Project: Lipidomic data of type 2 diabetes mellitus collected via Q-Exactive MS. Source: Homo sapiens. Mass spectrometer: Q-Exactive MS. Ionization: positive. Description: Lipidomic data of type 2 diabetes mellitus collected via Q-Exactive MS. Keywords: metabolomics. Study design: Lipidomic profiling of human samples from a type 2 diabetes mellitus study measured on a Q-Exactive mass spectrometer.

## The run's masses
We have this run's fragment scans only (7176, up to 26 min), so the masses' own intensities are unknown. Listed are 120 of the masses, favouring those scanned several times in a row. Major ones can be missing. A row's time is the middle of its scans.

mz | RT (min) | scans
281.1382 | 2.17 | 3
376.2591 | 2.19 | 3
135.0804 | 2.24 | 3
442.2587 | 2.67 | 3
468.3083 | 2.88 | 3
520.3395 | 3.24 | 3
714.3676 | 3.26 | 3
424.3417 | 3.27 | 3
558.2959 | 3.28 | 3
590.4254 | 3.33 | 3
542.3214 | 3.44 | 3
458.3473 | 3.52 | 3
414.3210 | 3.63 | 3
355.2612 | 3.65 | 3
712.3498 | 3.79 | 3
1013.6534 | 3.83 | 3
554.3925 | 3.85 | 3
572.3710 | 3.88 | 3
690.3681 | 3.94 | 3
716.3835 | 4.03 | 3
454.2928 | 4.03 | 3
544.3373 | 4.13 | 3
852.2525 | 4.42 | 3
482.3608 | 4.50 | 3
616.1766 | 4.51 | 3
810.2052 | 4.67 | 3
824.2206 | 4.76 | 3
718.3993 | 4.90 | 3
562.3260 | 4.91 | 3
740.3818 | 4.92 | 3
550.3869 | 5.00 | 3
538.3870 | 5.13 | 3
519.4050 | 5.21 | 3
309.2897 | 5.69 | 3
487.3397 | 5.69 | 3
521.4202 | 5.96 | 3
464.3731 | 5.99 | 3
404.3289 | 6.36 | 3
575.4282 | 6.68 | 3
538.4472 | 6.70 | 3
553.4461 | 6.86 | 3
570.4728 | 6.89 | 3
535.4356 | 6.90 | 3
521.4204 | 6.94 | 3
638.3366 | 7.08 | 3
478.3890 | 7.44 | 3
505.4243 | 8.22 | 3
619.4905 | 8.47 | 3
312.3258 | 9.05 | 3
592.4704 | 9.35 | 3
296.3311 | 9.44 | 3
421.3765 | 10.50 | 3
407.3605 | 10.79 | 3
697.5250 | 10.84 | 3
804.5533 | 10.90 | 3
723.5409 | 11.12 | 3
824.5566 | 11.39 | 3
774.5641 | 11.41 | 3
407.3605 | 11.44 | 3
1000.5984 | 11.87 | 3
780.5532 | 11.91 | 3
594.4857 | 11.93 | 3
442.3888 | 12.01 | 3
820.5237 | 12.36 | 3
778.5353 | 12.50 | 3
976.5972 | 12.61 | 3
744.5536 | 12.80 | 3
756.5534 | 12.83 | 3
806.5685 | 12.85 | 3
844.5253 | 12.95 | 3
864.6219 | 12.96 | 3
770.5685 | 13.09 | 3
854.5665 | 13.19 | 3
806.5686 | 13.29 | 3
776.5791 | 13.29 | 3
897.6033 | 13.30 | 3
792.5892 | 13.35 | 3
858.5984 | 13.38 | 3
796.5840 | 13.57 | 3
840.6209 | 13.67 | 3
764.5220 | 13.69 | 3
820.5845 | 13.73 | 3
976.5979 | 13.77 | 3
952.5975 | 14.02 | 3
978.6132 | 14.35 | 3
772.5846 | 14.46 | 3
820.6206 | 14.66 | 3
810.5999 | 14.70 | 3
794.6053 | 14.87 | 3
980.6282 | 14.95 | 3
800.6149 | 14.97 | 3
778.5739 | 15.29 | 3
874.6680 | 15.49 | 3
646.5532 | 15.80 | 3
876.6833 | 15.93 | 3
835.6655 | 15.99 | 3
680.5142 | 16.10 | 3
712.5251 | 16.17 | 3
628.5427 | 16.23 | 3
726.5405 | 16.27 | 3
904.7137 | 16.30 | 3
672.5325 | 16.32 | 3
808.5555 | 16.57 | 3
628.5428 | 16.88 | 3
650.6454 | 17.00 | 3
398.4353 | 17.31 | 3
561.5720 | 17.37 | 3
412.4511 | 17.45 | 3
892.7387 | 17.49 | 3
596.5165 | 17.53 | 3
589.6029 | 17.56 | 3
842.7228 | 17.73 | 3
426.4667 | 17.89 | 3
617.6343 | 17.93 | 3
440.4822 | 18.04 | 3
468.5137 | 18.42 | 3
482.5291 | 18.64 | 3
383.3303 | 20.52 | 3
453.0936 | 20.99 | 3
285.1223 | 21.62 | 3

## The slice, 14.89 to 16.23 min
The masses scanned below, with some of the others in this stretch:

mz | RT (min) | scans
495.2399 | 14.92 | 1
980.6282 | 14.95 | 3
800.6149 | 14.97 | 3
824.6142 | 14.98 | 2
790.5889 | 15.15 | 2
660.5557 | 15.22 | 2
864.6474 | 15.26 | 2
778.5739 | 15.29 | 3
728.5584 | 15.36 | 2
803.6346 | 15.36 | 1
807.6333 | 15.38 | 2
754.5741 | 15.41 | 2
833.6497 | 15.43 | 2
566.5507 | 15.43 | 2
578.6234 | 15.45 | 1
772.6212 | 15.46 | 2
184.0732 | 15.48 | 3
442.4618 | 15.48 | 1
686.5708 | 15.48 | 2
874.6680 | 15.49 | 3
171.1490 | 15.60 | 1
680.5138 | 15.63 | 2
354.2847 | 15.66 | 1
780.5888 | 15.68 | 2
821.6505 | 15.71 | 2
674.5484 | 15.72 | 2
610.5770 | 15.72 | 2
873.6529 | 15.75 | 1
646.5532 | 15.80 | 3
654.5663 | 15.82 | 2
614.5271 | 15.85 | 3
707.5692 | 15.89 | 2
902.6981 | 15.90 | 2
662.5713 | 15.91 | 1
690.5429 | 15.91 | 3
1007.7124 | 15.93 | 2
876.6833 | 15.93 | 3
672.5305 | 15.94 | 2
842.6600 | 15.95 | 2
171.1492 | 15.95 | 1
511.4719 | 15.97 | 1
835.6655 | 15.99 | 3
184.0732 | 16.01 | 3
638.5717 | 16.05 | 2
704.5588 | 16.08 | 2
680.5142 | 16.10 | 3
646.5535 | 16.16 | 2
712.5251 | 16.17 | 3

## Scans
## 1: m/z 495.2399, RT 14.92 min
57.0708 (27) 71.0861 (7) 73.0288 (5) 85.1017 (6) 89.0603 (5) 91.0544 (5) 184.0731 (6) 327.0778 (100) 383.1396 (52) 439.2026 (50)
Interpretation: Fragments with one fitting formula: 91.0544 C7H7+, 85.1017 C6H13+, 73.0288 C3H5O2+, 71.0861 C5H11+. No formula scored well. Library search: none.

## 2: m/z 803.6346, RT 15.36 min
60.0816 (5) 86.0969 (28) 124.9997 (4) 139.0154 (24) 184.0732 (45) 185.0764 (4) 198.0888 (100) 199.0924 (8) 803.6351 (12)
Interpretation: Likely the lipid PC 37:1 (C45H88NO8P, [M+H]+). What was isolated is the M+1 isotope of that ion. (p = 0.83)

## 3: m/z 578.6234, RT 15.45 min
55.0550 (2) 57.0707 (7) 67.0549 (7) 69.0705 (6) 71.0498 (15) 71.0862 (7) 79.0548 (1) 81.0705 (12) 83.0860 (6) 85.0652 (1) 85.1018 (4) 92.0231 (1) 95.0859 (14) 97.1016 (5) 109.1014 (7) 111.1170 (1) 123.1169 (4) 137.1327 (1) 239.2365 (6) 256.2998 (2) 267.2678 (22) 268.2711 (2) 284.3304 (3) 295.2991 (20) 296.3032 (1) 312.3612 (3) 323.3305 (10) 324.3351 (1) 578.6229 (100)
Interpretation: Ion formula probably C39H80NO+. The call may need more than this one scan. (p = 0.60).
Fragment ions:
- 55.0550 C4H7+
- 57.0707 C4H9+
- 67.0549 C5H7+
- 69.0705 C5H9+
- 71.0498 C4H7O+
- 71.0862 C5H11+
- 79.0548 C6H7+
- 81.0705 C6H9+
- 83.0860 C6H11+
- 85.0652 C5H9O+
- 85.1018 C6H13+
- 95.0859 C7H11+
- 97.1016 C7H13+
- 109.1014 C8H13+
- 111.1170 C8H15+
- 123.1169 C9H15+
- 137.1327 C10H17+
- 256.2998 C17H38N+
- 578.6229 C39H80NO+ precursor

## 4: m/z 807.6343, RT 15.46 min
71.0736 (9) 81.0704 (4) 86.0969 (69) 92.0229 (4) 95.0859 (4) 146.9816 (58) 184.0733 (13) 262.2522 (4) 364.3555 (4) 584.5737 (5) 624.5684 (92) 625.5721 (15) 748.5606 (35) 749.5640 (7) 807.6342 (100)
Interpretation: Composition C45H89N2NaO6P+; not identified further. (p = 0.99). Class: Sphingolipids.
Fragment ions:
- 81.0704 C6H9+
- 86.0969 C5H12N+
- 95.0859 C7H11+
- 146.9816 C2H5NaO4P+
- 262.2522 C16H33NNa+
- 364.3555 C22H47NNaO+
- 807.6342 C45H89N2NaO6P+ precursor

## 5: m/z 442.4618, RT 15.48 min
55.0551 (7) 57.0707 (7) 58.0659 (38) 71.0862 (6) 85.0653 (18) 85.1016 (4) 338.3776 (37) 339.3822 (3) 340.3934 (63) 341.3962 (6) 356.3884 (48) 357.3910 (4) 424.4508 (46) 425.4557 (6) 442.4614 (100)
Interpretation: Composition C28H60NO2+; not identified further.

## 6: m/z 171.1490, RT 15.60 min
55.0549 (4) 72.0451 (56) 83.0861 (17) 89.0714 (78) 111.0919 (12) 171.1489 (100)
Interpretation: Ion C9H19N2O+, likely [M+H]+ of C9H18N2O; structure open. (p = 0.92).
Fragment ions:
- 55.0549 C4H7+
- 72.0451 C3H6NO+ (C6H13N lost)
- 83.0861 C6H11+ (C3H8N2O lost)
- 89.0714 C3H9N2O+ (C6H10 lost)
- 111.0919 C6H11N2+ (C3H8O lost)
- 171.1489 C9H19N2O+ precursor
Chance of each structure for C9H18N2O [M+H]+:
- 3-Cyclohexyl-1,1-dimethylurea, CN(C)C(=O)NC1CCCCC1 (0.28)
- other (0.72)

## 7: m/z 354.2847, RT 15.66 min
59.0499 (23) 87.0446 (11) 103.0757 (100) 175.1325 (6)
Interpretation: Ion C17H40NO6+, likely [M+NH4]+ of C17H36O6; structure open. (p = 0.95).
Fragment ions:
- 59.0499 C3H7O+
- 87.0446 C4H7O2+
- 103.0757 C5H11O2+
- 175.1325 C9H19O3+
Chance of each structure for C17H36O6 [M+NH4]+:
- CCCCOCCOCCOCOCCOCCOCCCC (0.42)
- other (0.58)

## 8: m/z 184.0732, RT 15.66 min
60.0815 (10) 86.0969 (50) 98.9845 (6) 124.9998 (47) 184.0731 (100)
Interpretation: Composition C5H15NO4P+; not identified further. (p = 1.00).
Fragment ions:
- 60.0815 C3H10N+
- 86.0969 C5H12N+ (H3PO4 lost)
- 98.9845 H4O4P+ (C5H11N lost)
- 124.9998 C2H6O4P+ (C3H9N lost)
- 184.0731 C5H15NO4P+ precursor

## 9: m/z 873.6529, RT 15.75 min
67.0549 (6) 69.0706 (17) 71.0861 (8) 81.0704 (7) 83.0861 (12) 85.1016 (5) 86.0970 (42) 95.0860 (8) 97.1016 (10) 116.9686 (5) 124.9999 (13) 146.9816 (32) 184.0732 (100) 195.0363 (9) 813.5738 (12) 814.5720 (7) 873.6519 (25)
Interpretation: Fragments with one fitting formula: 97.1016 C7H13+, 95.0860 C7H11+, 86.0970 C5H12N+, 85.1016 C6H13+, 83.0861 C6H11+, 81.0704 C6H9+, 71.0861 C5H11+, 67.0549 C5H7+. No formula scored well. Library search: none.

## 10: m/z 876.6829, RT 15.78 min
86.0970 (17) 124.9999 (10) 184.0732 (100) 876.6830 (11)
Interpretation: [M+H]+ of PC O-44:6, C52H94NO7P (rule-based lipid annotation).
Fragment ions:
- 86.0970 C5H12N+
- 124.9999 C2H6O4P+
- 184.0732 C5H15NO4P+
- 876.6830 C52H95NO7P+ precursor

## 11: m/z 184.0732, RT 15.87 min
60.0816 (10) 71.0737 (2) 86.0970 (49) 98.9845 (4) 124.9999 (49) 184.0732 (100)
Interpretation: Composition C5H15NO4P+; not identified further. (p = 1.00).
Fragment ions:
- 60.0816 C3H10N+
- 86.0970 C5H12N+ (H3PO4 lost)
- 98.9845 H4O4P+ (C5H11N lost)
- 124.9999 C2H6O4P+ (C3H9N lost)
- 184.0732 C5H15NO4P+ precursor

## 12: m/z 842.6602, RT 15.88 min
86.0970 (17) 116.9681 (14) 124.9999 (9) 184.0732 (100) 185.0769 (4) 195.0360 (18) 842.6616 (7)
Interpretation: Fragments are those of a phosphatidylcholine. Mass fits PC 40:2, C48H92NO8P, as [M+H]+.
Fragment ions:
- 86.0970 C5H12N+
- 124.9999 C2H6O4P+
- 184.0732 C5H15NO4P+
- 842.6616 C48H93NO8P+ precursor

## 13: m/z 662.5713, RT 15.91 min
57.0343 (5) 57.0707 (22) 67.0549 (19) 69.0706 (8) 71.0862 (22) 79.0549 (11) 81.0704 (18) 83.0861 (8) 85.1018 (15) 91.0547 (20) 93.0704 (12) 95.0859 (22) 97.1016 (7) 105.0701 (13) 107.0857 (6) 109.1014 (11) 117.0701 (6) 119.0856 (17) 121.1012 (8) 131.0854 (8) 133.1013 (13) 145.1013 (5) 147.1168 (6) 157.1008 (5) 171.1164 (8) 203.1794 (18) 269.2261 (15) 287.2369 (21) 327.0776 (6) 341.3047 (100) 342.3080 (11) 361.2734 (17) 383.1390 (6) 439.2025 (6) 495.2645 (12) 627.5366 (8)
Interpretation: diacylglycerol; DG 18:0_20:4; C41H72O5; [M+NH4]+.
Fragment ions:
- 57.0343 C3H5O+
- 57.0707 C4H9+
- 67.0549 C5H7+
- 69.0706 C5H9+
- 71.0862 C5H11+
- 79.0549 C6H7+
- 81.0704 C6H9+
- 83.0861 C6H11+
- 85.1018 C6H13+
- 91.0547 C7H7+
- 93.0704 C7H9+
- 95.0859 C7H11+
- 97.1016 C7H13+
- 105.0701 C8H9+
- 107.0857 C8H11+
- 109.1014 C8H13+
- 117.0701 C9H9+
- 119.0856 C9H11+
- 121.1012 C9H13+
- 131.0854 C10H11+
- 133.1013 C10H13+
- 145.1013 C11H13+
- 147.1168 C11H15+
- 157.1008 C12H13+
- 171.1164 C13H15+
- 203.1794 C15H23+
- 287.2369 C20H31O+
- 627.5366 C41H71O4+ (H2O + NH3 lost)

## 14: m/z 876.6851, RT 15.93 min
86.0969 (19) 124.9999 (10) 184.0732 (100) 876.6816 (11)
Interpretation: ether phosphatidylcholine; PC O-44:6; C52H94NO7P; [M+H]+. Only the total of carbons and double bonds is known.
Fragment ions:
- 86.0969 C5H12N+
- 124.9999 C2H6O4P+
- 184.0732 C5H15NO4P+
- 876.6816 C52H95NO7P+ precursor

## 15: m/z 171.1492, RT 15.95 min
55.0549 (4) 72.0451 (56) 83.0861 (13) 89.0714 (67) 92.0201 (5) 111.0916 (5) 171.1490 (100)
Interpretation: Ion C9H19N2O+, likely [M+H]+ of C9H18N2O; structure open. (p = 0.92).
Fragment ions:
- 55.0549 C4H7+
- 72.0451 C3H6NO+ (C6H13N lost)
- 83.0861 C6H11+ (C3H8N2O lost)
- 89.0714 C3H9N2O+ (C6H10 lost)
- 111.0916 C6H11N2+ (C3H8O lost)
- 171.1490 C9H19N2O+ precursor
Chance of each structure for C9H18N2O [M+H]+:
- 3-Cyclohexyl-1,1-dimethylurea, CN(C)C(=O)NC1CCCCC1 (0.28)
- other (0.72)

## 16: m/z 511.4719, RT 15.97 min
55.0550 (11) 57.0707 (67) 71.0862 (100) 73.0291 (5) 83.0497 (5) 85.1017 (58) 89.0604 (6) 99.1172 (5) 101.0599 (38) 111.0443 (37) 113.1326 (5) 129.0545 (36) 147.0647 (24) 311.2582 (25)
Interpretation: Composition C32H63O4+; not identified further. (p = 0.98). Class: Fatty Acyls.
Fragment ions:
- 55.0550 C4H7+
- 57.0707 C4H9+
- 71.0862 C5H11+
- 73.0291 C3H5O2+
- 83.0497 C5H7O+
- 85.1017 C6H13+
- 99.1172 C7H15+
- 101.0599 C5H9O2+
- 111.0443 C6H7O2+
- 113.1326 C8H17+
- 129.0545 C6H9O3+
- 147.0647 C6H11O4+
- 311.2582 C19H35O3+

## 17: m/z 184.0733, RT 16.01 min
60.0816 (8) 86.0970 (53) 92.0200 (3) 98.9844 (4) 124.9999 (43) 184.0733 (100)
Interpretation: Composition C5H15NO4P+; not identified further. (p = 1.00).
Fragment ions:
- 60.0816 C3H10N+
- 86.0970 C5H12N+ (H3PO4 lost)
- 98.9844 H4O4P+ (C5H11N lost)
- 124.9999 C2H6O4P+ (C3H9N lost)
- 184.0733 C5H15NO4P+ precursor

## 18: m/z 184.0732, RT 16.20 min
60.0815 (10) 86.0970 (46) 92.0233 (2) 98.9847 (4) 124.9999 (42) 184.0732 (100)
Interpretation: Composition C5H15NO4P+; not identified further. May be an in-source fragment. (p = 1.00).
Fragment ions:
- 60.0815 C3H10N+
- 86.0970 C5H12N+ (H3PO4 lost)
- 98.9847 H4O4P+ (C5H11N lost)
- 124.9999 C2H6O4P+ (C3H9N lost)
- 184.0732 C5H15NO4P+ precursor

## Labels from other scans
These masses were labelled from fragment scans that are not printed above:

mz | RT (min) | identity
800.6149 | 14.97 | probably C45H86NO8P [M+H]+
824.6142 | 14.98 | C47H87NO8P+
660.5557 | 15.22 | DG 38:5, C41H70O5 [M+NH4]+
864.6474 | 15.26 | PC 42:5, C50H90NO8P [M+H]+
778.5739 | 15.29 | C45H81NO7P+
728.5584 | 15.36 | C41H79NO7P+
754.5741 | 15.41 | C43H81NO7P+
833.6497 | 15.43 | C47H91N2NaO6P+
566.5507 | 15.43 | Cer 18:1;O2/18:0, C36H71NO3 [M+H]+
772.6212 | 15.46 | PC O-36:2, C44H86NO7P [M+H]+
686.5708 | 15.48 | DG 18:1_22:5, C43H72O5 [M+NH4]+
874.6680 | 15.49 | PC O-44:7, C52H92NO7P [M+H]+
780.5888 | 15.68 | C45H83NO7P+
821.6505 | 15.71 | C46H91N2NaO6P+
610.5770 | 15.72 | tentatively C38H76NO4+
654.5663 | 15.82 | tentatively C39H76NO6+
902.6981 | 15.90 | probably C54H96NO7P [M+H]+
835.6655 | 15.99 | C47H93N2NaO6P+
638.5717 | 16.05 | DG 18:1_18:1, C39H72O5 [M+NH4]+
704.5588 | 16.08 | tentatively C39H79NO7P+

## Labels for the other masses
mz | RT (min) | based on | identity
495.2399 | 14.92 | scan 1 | unlabelled
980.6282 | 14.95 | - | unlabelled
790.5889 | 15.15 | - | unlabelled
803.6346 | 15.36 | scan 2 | perhaps an isotope peak of C45H89NO8P+
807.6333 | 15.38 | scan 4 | C45H89N2NaO6P+
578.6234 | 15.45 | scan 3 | tentatively C39H80NO+
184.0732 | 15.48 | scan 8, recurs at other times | C5H15NO4P+ (perhaps background, or a peak's tail)
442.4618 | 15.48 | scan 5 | probably C28H60NO2+
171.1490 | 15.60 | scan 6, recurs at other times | probably C9H18N2O [M+H]+ (perhaps background, or a peak's tail)
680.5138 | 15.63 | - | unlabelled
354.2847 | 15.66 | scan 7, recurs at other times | probably C17H36O6 [M+NH4]+ (perhaps background, or a peak's tail)
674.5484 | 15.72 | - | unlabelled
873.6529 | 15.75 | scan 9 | unlabelled
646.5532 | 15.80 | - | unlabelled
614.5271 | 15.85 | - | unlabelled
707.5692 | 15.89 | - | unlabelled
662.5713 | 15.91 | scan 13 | DG 18:0_20:4, C41H72O5 [M+NH4]+
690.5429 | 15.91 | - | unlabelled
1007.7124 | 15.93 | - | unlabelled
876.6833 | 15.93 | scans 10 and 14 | PC O-44:6, C52H94NO7P [M+H]+
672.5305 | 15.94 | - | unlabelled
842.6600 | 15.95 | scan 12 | PC 40:2, C48H92NO8P [M+H]+
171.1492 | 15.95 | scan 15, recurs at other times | probably C9H18N2O [M+H]+ (perhaps background, or a peak's tail)
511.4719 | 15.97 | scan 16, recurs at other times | C32H63O4+ (perhaps background, or a peak's tail)
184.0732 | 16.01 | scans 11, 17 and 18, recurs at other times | C5H15NO4P+ (perhaps background, or a peak's tail)
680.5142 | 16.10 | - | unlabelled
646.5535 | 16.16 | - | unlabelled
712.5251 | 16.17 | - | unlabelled